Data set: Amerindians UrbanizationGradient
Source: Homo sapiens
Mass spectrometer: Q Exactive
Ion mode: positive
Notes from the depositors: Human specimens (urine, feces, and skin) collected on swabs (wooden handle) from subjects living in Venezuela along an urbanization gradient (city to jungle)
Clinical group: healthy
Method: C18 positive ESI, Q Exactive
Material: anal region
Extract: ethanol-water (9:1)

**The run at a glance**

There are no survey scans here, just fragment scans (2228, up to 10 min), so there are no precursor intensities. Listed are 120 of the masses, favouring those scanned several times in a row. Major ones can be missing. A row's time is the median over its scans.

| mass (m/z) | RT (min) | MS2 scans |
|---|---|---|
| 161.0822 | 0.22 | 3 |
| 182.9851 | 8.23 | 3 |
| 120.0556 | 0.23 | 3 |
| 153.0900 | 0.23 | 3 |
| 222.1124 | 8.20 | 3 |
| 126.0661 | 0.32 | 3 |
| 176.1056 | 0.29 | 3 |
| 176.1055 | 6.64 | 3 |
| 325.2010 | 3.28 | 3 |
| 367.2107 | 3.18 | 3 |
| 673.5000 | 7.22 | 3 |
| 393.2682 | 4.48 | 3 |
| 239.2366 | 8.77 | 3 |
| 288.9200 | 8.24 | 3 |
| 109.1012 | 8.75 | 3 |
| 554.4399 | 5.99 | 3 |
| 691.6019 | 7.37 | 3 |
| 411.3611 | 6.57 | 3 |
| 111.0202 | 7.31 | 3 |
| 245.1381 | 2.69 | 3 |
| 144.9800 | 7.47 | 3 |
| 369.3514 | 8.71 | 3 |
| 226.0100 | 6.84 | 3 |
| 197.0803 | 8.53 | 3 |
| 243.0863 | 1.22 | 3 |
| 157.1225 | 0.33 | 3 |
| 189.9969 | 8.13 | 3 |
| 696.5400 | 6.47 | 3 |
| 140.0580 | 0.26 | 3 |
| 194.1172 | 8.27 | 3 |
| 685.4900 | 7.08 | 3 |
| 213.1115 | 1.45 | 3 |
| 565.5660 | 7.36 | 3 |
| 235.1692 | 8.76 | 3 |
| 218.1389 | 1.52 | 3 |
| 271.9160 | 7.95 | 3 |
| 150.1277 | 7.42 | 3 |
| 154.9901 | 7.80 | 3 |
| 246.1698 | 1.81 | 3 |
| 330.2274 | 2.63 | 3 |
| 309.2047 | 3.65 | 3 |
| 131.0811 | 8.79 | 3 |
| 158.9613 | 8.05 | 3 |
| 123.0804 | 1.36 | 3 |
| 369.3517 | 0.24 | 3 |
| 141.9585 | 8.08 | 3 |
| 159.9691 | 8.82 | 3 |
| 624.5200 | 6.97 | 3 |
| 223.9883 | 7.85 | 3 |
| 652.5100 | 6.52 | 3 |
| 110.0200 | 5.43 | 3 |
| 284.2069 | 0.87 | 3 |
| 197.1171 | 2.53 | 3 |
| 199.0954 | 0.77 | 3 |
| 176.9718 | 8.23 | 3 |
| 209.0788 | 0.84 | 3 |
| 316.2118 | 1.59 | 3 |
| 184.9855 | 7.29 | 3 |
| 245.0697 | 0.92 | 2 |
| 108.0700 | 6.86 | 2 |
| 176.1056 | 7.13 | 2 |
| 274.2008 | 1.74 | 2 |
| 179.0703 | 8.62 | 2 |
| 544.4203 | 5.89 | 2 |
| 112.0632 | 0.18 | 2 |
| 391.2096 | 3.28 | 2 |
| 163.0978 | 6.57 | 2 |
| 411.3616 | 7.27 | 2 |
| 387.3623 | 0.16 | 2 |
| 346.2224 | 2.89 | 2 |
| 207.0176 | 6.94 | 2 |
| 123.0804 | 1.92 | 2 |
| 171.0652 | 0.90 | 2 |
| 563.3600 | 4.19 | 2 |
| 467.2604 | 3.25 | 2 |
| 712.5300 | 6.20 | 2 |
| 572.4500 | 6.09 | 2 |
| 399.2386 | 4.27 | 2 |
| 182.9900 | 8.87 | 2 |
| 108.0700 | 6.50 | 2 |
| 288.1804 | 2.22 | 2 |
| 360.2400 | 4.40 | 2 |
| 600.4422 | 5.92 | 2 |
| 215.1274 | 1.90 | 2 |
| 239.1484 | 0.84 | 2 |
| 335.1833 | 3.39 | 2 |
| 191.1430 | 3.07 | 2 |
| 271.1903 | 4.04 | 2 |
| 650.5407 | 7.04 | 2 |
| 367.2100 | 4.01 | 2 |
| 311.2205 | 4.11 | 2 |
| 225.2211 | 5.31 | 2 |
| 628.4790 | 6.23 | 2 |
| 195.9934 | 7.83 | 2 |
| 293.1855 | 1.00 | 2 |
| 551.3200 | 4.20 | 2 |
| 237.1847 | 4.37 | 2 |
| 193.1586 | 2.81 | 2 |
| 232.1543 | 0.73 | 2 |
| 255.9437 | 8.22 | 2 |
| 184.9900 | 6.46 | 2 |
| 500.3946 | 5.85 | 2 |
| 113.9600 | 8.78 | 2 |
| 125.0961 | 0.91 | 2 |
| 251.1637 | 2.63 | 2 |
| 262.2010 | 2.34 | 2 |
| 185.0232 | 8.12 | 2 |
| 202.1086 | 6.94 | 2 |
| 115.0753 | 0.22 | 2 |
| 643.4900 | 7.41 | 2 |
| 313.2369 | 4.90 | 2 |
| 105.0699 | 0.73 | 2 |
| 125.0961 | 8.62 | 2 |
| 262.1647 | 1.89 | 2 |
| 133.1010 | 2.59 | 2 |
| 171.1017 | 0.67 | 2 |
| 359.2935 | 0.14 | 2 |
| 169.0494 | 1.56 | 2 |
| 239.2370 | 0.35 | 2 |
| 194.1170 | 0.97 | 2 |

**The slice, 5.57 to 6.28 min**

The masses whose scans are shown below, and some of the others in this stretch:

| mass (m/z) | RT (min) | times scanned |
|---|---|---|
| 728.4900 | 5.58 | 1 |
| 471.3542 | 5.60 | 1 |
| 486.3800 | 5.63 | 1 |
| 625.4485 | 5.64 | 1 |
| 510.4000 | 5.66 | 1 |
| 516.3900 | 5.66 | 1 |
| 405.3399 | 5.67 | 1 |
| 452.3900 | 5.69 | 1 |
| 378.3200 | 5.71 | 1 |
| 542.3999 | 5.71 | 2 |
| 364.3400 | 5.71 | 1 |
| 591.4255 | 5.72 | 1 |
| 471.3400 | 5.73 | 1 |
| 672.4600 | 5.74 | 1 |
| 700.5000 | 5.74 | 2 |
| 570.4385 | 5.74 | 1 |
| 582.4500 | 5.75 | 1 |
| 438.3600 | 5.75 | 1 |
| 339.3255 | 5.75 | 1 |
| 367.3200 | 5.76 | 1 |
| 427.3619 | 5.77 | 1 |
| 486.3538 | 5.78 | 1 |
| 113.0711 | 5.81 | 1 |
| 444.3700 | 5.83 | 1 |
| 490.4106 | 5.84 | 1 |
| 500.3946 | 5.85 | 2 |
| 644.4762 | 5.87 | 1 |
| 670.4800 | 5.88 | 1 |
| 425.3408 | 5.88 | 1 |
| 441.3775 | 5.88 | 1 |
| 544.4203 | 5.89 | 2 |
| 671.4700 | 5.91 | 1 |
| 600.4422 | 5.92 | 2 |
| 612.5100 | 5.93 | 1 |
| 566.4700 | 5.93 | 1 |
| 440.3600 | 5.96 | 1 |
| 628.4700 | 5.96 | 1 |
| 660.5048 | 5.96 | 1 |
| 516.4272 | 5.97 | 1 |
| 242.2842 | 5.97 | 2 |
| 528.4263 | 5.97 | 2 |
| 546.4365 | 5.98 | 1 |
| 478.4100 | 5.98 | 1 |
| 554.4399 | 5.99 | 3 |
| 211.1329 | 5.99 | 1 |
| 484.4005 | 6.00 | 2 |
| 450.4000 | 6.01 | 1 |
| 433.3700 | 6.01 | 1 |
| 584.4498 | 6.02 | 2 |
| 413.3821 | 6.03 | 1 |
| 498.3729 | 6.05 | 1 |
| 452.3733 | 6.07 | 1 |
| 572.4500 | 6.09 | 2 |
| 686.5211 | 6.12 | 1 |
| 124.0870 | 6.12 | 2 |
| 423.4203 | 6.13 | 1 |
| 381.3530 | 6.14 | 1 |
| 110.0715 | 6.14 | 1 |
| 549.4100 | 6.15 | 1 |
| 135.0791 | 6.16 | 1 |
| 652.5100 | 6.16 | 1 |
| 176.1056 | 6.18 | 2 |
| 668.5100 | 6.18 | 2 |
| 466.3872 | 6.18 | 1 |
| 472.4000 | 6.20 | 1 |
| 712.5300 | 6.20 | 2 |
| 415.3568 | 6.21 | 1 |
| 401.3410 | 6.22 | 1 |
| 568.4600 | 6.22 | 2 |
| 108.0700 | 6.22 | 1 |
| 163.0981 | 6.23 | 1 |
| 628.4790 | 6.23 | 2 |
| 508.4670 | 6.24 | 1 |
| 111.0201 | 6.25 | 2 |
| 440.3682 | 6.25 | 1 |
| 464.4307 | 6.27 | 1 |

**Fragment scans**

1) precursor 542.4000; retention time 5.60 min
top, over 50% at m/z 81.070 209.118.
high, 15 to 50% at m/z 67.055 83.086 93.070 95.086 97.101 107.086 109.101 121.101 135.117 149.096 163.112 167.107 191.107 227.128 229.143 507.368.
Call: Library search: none. No confident formula. By mass alone: 163.112 C11H15O+, 149.096 C10H13O+, 135.117 C10H15+, 109.101 C8H13+, 107.086 C8H11+, 97.101 C7H13+, 95.086 C7H11+, 93.070 C7H9+, 83.086 C6H11+, 81.070 C6H9+, 67.055 C5H7+.

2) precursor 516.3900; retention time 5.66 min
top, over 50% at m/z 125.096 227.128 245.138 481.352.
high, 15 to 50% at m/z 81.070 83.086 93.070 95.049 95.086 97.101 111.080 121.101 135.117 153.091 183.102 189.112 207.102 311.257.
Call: Tentative composition C28H54NO7+.
Peak assignments: 481.352: C28H49O6+ (loss of H2O + NH3); 311.257: C19H35O3+; 245.138: C12H21O5+; 227.128: C12H19O4+; 207.102: C12H15O3+; 189.112: C9H17O4+; 183.102: C10H15O3+; 153.091: C9H13O2+; 135.117: C10H15+; 111.080: C7H11O+; 97.101: C7H13+; 95.086: C7H11+; 95.049: C6H7O+; 93.070: C7H9+; 83.086: C6H11+; 81.070: C6H9+

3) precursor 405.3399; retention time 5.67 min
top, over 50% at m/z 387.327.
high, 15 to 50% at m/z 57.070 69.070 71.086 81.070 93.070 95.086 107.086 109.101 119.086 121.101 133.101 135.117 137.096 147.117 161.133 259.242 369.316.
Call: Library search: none. No confident formula. By mass alone: 161.133 C12H17+, 147.117 C11H15+, 137.096 C9H13O+, 135.117 C10H15+, 119.086 C9H11+, 109.101 C8H13+, 107.086 C8H11+, 95.086 C7H11+, 93.070 C7H9+, 81.070 C6H9+, 71.086 C5H11+, 69.070 C5H9+, 57.070 C4H9+.

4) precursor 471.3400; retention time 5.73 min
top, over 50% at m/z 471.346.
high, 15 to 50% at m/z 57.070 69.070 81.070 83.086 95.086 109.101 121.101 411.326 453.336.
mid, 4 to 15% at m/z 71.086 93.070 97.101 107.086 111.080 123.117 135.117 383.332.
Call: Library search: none. No confident formula. By mass alone: 135.117 C10H15+, 123.117 C9H15+, 111.080 C7H11O+, 109.101 C8H13+, 107.086 C8H11+, 97.101 C7H13+, 95.086 C7H11+, 93.070 C7H9+, 83.086 C6H11+, 81.070 C6H9+, 71.086 C5H11+, 69.070 C5H9+, 57.070 C4H9+.

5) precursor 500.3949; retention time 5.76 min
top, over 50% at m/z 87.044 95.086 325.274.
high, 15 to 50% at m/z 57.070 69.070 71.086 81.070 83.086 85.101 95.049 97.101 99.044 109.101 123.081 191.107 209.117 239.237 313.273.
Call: Tentative composition C28H54NO6+. Estimated probability 0.62.
Peak assignments: 325.274: C20H37O3+; 313.273: C19H37O3+; 239.237: C16H31O+; 209.117: C12H17O3+; 191.107: C12H15O2+; 109.101: C8H13+; 99.044: C5H7O2+; 97.101: C7H13+; 95.086: C7H11+; 95.049: C6H7O+; 87.044: C4H7O2+; 85.101: C6H13+; 83.086: C6H11+; 81.070: C6H9+; 71.086: C5H11+; 69.070: C5H9+; 57.070: C4H9+

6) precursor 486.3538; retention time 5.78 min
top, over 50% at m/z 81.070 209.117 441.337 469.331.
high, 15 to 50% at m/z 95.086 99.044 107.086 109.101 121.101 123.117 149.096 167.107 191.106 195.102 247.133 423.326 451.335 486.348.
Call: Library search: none. No confident formula. By mass alone: 149.096 C10H13O+, 123.117 C9H15+, 109.101 C8H13+, 107.086 C8H11+, 99.044 C5H7O2+, 95.086 C7H11+, 81.070 C6H9+.

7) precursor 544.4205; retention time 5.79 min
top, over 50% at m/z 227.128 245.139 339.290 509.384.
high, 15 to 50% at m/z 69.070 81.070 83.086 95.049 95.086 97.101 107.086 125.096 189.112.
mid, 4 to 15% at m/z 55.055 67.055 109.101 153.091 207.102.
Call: Tentative composition C30H58NO7+.
Peak assignments: 509.384: C30H53O6+ (loss of H2O + NH3); 339.290: C21H39O3+; 245.139: C12H21O5+; 227.128: C12H19O4+; 207.102: C12H15O3+; 189.112: C9H17O4+; 153.091: C9H13O2+; 109.101: C8H13+; 107.086: C8H11+; 97.101: C7H13+; 95.086: C7H11+; 95.049: C6H7O+; 83.086: C6H11+; 81.070: C6H9+; 69.070: C5H9+; 67.055: C5H7+; 55.055: C4H7+

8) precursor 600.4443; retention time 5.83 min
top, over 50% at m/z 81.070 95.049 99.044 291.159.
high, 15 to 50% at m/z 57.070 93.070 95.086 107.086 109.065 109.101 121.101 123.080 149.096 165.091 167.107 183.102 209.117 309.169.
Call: Likely formula C33H58O8 ([M+NH4]+, ion C33H62NO8+). Estimated probability 0.80.
Peak assignments: 309.169: C17H25O5+; 291.159: C17H23O4+; 209.117: C12H17O3+; 183.102: C10H15O3+; 167.107: C10H15O2+; 165.091: C10H13O2+; 149.096: C10H13O+; 109.101: C8H13+; 109.065: C7H9O+; 107.086: C8H11+; 99.044: C5H7O2+; 95.086: C7H11+; 95.049: C6H7O+; 93.070: C7H9+; 81.070: C6H9+; 57.070: C4H9+

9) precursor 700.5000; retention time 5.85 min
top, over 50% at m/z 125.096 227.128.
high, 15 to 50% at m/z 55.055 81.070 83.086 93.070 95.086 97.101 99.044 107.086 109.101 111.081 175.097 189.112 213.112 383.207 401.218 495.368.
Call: Tentative composition C38H70NO10+.
Peak assignments: 495.368: C29H51O6+; 401.218: C20H33O8+; 383.207: C20H31O7+; 227.128: C12H19O4+; 213.112: C11H17O4+; 189.112: C9H17O4+; 175.097: C8H15O4+; 111.081: C7H11O+; 109.101: C8H13+; 107.086: C8H11+; 99.044: C5H7O2+; 97.101: C7H13+; 95.086: C7H11+; 93.070: C7H9+; 83.086: C6H11+; 81.070: C6H9+; 55.055: C4H7+

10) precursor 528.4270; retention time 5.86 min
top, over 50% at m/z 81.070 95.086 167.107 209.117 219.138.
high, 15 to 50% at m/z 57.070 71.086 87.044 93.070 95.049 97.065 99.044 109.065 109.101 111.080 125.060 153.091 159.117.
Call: Tentative composition C30H58NO6+. Estimated probability 0.75.
Peak assignments: 219.138: C14H19O2+; 209.117: C12H17O3+; 167.107: C10H15O2+; 159.117: C12H15+; 153.091: C9H13O2+; 125.060: C7H9O2+; 111.080: C7H11O+; 109.101: C8H13+; 109.065: C7H9O+; 99.044: C5H7O2+; 97.065: C6H9O+; 95.086: C7H11+; 95.049: C6H7O+; 93.070: C7H9+; 87.044: C4H7O2+; 81.070: C6H9+; 71.086: C5H11+; 57.070: C4H9+

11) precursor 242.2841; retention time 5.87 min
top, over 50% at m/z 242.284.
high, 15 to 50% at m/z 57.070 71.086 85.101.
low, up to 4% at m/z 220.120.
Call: Composition C16H36N+; not identified further. Estimated probability 1.00. Likely class: Organonitrogen compounds.
Peak assignments: 242.284: C16H36N+ (precursor); 85.101: C6H13+; 71.086: C5H11+; 57.070: C4H9+

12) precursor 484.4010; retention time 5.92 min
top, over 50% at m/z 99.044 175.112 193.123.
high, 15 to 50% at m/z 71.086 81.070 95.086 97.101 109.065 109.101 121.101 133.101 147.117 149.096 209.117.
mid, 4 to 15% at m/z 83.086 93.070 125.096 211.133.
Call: Likely formula C28H50O5 ([M+NH4]+, ion C28H54NO5+). Estimated probability 0.93.
Peak assignments: 211.133: C12H19O3+; 209.117: C12H17O3+; 193.123: C12H17O2+; 175.112: C12H15O+; 149.096: C10H13O+; 147.117: C11H15+; 109.101: C8H13+; 109.065: C7H9O+; 99.044: C5H7O2+; 97.101: C7H13+; 95.086: C7H11+; 93.070: C7H9+; 83.086: C6H11+; 81.070: C6H9+; 71.086: C5H11+

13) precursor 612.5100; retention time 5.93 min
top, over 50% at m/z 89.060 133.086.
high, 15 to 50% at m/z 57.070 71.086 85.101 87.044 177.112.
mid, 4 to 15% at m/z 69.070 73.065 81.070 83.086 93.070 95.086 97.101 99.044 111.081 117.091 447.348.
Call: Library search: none. No confident formula. By mass alone: 117.091 C6H13O2+, 111.081 C7H11O+, 99.044 C5H7O2+, 97.101 C7H13+, 95.086 C7H11+, 93.070 C7H9+, 89.060 C4H9O2+, 87.044 C4H7O2+, 85.101 C6H13+, 83.086 C6H11+, 81.070 C6H9+, 73.065 C4H9O+, 71.086 C5H11+, 69.070 C5H9+, 57.070 C4H9+.

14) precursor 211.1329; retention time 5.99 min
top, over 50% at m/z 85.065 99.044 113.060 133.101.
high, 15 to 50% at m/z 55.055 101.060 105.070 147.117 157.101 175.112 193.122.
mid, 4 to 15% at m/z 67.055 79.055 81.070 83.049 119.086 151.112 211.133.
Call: Composition C12H19O3+; not identified further. Estimated probability 1.00.
Peak assignments: 211.133: C12H19O3+ (precursor); 193.122: C12H17O2+ (loss of H2O); 175.112: C12H15O+ (loss of 2 H2O); 157.101: C12H13+ (loss of 3 H2O); 151.112: C10H15O+ (loss of C2H4O2); 147.117: C11H15+ (loss of CH2O2 + H2O); 119.086: C9H11+ (loss of C3H8O3); 113.060: C6H9O2+ (loss of C6H10O); 105.070: C8H9+; 101.060: C5H9O2+; 99.044: C5H7O2+; 85.065: C5H9O+; 83.049: C5H7O+; 81.070: C6H9+; 79.055: C6H7+; 67.055: C5H7+; 55.055: C4H7+

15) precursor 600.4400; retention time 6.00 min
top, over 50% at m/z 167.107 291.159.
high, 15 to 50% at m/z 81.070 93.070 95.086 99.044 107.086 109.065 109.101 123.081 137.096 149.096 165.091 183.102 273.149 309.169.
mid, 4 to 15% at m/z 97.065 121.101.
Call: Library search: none. Ranked ion formulas (unconfirmed): C33H63NO6P+ 0.20. By mass alone: 149.096 C10H13O+, 137.096 C9H13O+, 109.101 C8H13+, 109.065 C7H9O+, 107.086 C8H11+, 99.044 C5H7O2+, 97.065 C6H9O+, 95.086 C7H11+, 93.070 C7H9+, 81.070 C6H9+.

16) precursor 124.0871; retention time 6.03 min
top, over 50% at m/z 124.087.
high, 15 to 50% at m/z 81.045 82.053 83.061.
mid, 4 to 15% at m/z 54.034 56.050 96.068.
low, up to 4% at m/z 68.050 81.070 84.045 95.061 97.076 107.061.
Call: Composition C6H10N3+; not identified further. Estimated probability 1.00.
Peak assignments: 124.087: C6H10N3+ (precursor); 107.061: C6H7N2+ (loss of NH3); 97.076: C5H9N2+ (loss of HCN); 95.061: C5H7N2+ (loss of CH3N); 83.061: C4H7N2+ (loss of C2H3N); 81.045: C4H5N2+ (loss of C2H5N); 68.050: C4H6N+ (loss of C2H4N2); 56.050: C3H6N+ (loss of C3H4N2); 54.034: C3H4N+ (loss of C3H6N2)

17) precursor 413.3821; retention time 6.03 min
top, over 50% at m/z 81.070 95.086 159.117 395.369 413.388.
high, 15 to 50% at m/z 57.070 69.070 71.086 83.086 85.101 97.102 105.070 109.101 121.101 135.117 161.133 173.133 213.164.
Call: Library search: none. No confident formula. By mass alone: 173.133 C13H17+, 161.133 C12H17+, 159.117 C12H15+, 135.117 C10H15+, 109.101 C8H13+, 105.070 C8H9+, 97.102 C7H13+, 95.086 C7H11+, 85.101 C6H13+, 83.086 C6H11+, 81.070 C6H9+, 71.086 C5H11+, 69.070 C5H9+, 57.070 C4H9+.

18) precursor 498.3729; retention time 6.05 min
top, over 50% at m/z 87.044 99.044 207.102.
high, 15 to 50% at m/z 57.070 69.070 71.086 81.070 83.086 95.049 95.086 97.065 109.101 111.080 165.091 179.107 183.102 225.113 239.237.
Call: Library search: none. No confident formula. By mass alone: 109.101 C8H13+, 99.044 C5H7O2+, 97.065 C6H9O+, 95.086 C7H11+, 95.049 C6H7O+, 87.044 C4H7O2+, 83.086 C6H11+, 81.070 C6H9+, 71.086 C5H11+, 69.070 C5H9+, 57.070 C4H9+.

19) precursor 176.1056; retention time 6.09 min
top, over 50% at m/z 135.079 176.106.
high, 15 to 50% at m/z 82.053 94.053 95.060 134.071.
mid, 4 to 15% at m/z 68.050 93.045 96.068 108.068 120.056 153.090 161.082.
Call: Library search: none. No confident formula. By mass alone: 68.050 C4H6N+.

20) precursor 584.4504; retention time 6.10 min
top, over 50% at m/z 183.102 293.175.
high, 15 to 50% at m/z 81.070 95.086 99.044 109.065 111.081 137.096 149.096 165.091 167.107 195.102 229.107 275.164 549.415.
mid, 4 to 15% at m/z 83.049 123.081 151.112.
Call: Tentative composition C33H62NO7+. Estimated probability 0.58.
Peak assignments: 549.415: C33H57O6+ (loss of H2O + NH3); 293.175: C17H25O4+; 275.164: C17H23O3+; 229.107: C11H17O5+; 195.102: C11H15O3+; 183.102: C10H15O3+; 167.107: C10H15O2+; 165.091: C10H13O2+; 151.112: C10H15O+; 149.096: C10H13O+; 137.096: C9H13O+; 111.081: C7H11O+; 109.065: C7H9O+; 99.044: C5H7O2+; 95.086: C7H11+; 83.049: C5H7O+; 81.070: C6H9+

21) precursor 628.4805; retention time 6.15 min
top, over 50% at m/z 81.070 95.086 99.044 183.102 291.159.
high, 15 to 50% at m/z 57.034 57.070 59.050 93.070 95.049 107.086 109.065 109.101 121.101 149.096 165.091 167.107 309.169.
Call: Tentative composition C35H66NO8+. Estimated probability 0.64.
Peak assignments: 309.169: C17H25O5+; 291.159: C17H23O4+; 183.102: C10H15O3+; 167.107: C10H15O2+; 165.091: C10H13O2+; 149.096: C10H13O+; 109.101: C8H13+; 109.065: C7H9O+; 107.086: C8H11+; 99.044: C5H7O2+; 95.086: C7H11+; 95.049: C6H7O+; 93.070: C7H9+; 81.070: C6H9+; 59.050: C3H7O+; 57.070: C4H9+; 57.034: C3H5O+

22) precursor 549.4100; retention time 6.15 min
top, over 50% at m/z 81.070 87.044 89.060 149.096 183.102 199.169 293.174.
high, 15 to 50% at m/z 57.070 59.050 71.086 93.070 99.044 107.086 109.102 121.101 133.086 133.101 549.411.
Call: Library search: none. Ranked ion formulas (unconfirmed): C28H57N2O8+ 0.37. By mass alone: 149.096 C10H13O+, 109.102 C8H13+, 107.086 C8H11+, 99.044 C5H7O2+, 93.070 C7H9+, 89.060 C4H9O2+, 87.044 C4H7O2+, 81.070 C6H9+, 71.086 C5H11+, 59.050 C3H7O+, 57.070 C4H9+.

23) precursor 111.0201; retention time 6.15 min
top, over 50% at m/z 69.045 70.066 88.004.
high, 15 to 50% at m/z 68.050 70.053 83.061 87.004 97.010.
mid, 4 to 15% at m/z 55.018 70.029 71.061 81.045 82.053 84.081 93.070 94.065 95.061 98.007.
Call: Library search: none. No confident formula. By mass alone: 55.018 C3H3O+.

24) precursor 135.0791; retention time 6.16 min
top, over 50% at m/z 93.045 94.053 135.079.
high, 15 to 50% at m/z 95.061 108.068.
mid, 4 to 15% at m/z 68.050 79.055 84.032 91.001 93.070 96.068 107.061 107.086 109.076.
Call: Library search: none. No confident formula. Neutral losses: HCN to 108.068. By mass alone: 107.086 C8H11+, 107.061 C6H7N2+, 95.061 C5H7N2+, 93.070 C7H9+, 93.045 C5H5N2+, 79.055 C6H7+, 68.050 C4H6N+.

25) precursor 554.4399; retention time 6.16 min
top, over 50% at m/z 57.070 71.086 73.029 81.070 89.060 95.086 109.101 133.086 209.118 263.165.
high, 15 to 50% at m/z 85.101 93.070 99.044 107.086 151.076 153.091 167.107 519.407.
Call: Tentative composition C32H60NO6+. Another ion of the same compound would help confirm this. Estimated probability 0.61.
Peak assignments: 519.407: C32H55O5+ (loss of H2O + NH3); 263.165: C16H23O3+; 209.118: C12H17O3+; 167.107: C10H15O2+; 153.091: C9H13O2+; 151.076: C9H11O2+; 109.101: C8H13+; 107.086: C8H11+; 99.044: C5H7O2+; 95.086: C7H11+; 93.070: C7H9+; 85.101: C6H13+; 81.070: C6H9+; 73.029: C3H5O2+; 71.086: C5H11+; 57.070: C4H9+

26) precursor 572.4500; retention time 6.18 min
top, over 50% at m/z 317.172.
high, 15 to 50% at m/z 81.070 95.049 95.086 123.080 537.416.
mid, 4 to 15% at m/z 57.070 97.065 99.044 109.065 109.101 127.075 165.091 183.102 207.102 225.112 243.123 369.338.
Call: Likely formula C32H58O7 ([M+NH4]+, ion C32H62NO7+). Estimated probability 0.86. Likely class: Glycerolipids. A better scan would help confirm this.
Peak assignments: 537.416: C32H57O6+ (loss of H2O + NH3); 369.338: C23H45O3+; 243.123: C12H19O5+; 225.112: C12H17O4+; 207.102: C12H15O3+; 183.102: C10H15O3+; 165.091: C10H13O2+; 127.075: C7H11O2+; 109.101: C8H13+; 109.065: C7H9O+; 99.044: C5H7O2+; 97.065: C6H9O+; 95.086: C7H11+; 95.049: C6H7O+; 81.070: C6H9+; 57.070: C4H9+

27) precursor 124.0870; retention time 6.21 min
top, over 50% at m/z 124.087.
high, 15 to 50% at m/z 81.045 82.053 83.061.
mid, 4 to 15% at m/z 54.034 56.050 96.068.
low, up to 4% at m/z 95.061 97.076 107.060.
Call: Composition C6H10N3+; not identified further. Estimated probability 1.00.
Peak assignments: 124.087: C6H10N3+ (precursor); 107.060: C6H7N2+ (loss of NH3); 97.076: C5H9N2+ (loss of HCN); 95.061: C5H7N2+ (loss of CH3N); 83.061: C4H7N2+ (loss of C2H3N); 81.045: C4H5N2+ (loss of C2H5N); 56.050: C3H6N+ (loss of C3H4N2); 54.034: C3H4N+ (loss of C3H6N2)

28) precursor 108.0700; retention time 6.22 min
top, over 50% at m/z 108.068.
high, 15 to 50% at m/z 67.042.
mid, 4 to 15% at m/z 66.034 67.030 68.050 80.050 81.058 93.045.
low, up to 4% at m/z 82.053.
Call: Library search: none. No confident formula. By mass alone: 93.045 C5H5N2+, 80.050 C5H6N+, 68.050 C4H6N+, 67.030 C3H3N2+, 66.034 C4H4N+.

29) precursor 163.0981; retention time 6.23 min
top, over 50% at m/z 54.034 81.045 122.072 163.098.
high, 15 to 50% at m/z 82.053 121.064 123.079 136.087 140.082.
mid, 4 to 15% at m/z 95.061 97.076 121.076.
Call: Composition C8H11N4+; not identified further. Estimated probability 1.00.
Peak assignments: 163.098: C8H11N4+ (precursor); 136.087: C7H10N3+ (loss of HCN); 122.072: C6H8N3+ (loss of C2H3N); 121.076: C7H9N2+ (loss of CH2N2); 121.064: C6H7N3+•; 97.076: C5H9N2+ (loss of C3H2N2); 95.061: C5H7N2+ (loss of C3H4N2); 81.045: C4H5N2+ (loss of C4H6N2); 54.034: C3H4N+

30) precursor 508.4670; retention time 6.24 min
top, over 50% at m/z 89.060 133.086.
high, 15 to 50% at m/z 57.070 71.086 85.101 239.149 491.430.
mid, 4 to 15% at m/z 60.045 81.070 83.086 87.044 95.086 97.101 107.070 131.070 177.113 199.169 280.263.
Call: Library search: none. No confident formula. By mass alone: 131.070 C6H11O3+, 107.070 C4H11O3+, 97.101 C7H13+, 95.086 C7H11+, 89.060 C4H9O2+, 87.044 C4H7O2+, 85.101 C6H13+, 83.086 C6H11+, 81.070 C6H9+, 71.086 C5H11+, 60.045 C2H6NO+, 57.070 C4H9+.

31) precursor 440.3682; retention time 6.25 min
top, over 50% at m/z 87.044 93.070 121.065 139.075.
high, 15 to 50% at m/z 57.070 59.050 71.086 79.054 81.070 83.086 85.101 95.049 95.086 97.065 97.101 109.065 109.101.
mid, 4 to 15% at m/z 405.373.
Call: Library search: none. No confident formula. By mass alone: 121.065 C8H9O+, 109.101 C8H13+, 109.065 C7H9O+, 97.101 C7H13+, 97.065 C6H9O+, 95.086 C7H11+, 95.049 C6H7O+, 93.070 C7H9+, 87.044 C4H7O2+, 85.101 C6H13+, 83.086 C6H11+, 81.070 C6H9+, 79.054 C6H7+, 71.086 C5H11+, 59.050 C3H7O+, 57.070 C4H9+.

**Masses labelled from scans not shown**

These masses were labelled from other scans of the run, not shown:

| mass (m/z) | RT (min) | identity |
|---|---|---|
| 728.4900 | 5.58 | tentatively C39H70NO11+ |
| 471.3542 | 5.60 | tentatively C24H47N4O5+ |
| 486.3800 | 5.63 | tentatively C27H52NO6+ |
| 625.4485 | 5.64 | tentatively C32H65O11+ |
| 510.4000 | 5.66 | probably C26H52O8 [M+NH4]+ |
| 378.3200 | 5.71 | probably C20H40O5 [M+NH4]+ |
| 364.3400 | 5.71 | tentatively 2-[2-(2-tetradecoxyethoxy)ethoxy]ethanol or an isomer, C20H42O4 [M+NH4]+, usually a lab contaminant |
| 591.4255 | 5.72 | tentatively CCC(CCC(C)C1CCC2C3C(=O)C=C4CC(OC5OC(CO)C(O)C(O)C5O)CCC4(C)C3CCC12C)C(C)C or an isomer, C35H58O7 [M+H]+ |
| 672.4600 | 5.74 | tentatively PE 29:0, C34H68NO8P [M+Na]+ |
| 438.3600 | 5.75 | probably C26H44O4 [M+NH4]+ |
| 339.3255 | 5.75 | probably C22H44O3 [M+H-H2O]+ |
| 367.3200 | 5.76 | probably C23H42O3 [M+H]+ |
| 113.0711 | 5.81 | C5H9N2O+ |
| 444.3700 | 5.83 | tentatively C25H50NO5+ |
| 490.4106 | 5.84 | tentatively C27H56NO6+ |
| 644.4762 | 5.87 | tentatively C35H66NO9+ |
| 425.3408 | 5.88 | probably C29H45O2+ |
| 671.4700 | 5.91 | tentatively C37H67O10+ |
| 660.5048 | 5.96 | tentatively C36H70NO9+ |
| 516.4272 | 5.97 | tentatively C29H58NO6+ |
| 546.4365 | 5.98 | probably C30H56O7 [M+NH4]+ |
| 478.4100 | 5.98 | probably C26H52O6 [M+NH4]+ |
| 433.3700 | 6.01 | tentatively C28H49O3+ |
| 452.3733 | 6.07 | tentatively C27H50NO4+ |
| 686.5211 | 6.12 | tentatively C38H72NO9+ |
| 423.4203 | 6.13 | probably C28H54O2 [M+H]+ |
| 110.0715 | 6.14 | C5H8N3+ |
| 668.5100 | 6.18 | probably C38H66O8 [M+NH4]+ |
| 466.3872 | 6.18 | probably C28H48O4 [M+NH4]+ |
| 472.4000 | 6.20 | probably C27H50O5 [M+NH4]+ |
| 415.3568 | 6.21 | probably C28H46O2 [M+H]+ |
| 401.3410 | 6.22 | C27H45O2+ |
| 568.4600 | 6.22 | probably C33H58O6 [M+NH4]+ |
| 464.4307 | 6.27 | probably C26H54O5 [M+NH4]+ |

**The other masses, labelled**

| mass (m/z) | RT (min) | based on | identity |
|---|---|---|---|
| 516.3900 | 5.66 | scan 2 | tentatively C28H54NO7+ |
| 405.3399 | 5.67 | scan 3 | no label |
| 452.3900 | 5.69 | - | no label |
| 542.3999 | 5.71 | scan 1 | no label |
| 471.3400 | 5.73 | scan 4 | no label |
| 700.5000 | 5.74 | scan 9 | tentatively C38H70NO10+ |
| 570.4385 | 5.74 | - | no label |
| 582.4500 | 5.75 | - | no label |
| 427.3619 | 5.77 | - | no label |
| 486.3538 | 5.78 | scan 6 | no label |
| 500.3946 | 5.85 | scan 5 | tentatively C28H54NO6+ |
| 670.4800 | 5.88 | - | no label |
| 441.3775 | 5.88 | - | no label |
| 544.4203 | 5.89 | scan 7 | tentatively C30H58NO7+ |
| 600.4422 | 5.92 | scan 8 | probably C33H58O8 [M+NH4]+ |
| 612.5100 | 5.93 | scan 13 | no label |
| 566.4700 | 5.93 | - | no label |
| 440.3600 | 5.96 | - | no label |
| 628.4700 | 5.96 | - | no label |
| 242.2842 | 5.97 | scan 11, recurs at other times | C16H36N+ (perhaps background, or a peak's tail) |
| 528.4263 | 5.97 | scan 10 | tentatively C30H58NO6+ |
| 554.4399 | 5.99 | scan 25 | tentatively C32H60NO6+ |
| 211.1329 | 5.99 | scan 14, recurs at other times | C12H19O3+ (perhaps background, or a peak's tail) |
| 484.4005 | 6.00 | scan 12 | probably C28H50O5 [M+NH4]+ |
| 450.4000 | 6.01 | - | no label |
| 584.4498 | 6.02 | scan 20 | tentatively C33H62NO7+ |
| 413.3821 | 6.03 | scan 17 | no label |
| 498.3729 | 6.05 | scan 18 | no label |
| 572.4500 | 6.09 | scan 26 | probably C32H58O7 [M+NH4]+ |
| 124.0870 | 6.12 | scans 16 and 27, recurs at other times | C6H10N3+ (perhaps background, or a peak's tail) |
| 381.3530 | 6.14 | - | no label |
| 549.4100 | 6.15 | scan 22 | no label |
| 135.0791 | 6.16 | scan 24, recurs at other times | no label (perhaps background, or a peak's tail) |
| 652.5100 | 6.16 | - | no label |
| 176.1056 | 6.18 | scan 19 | no label |
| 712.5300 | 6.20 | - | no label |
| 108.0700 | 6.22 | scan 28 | no label |
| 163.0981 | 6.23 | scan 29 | C8H11N4+ |
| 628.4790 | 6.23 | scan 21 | tentatively C35H66NO8+ |
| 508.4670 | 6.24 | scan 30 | no label |
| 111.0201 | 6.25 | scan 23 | no label |
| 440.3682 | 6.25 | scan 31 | no label |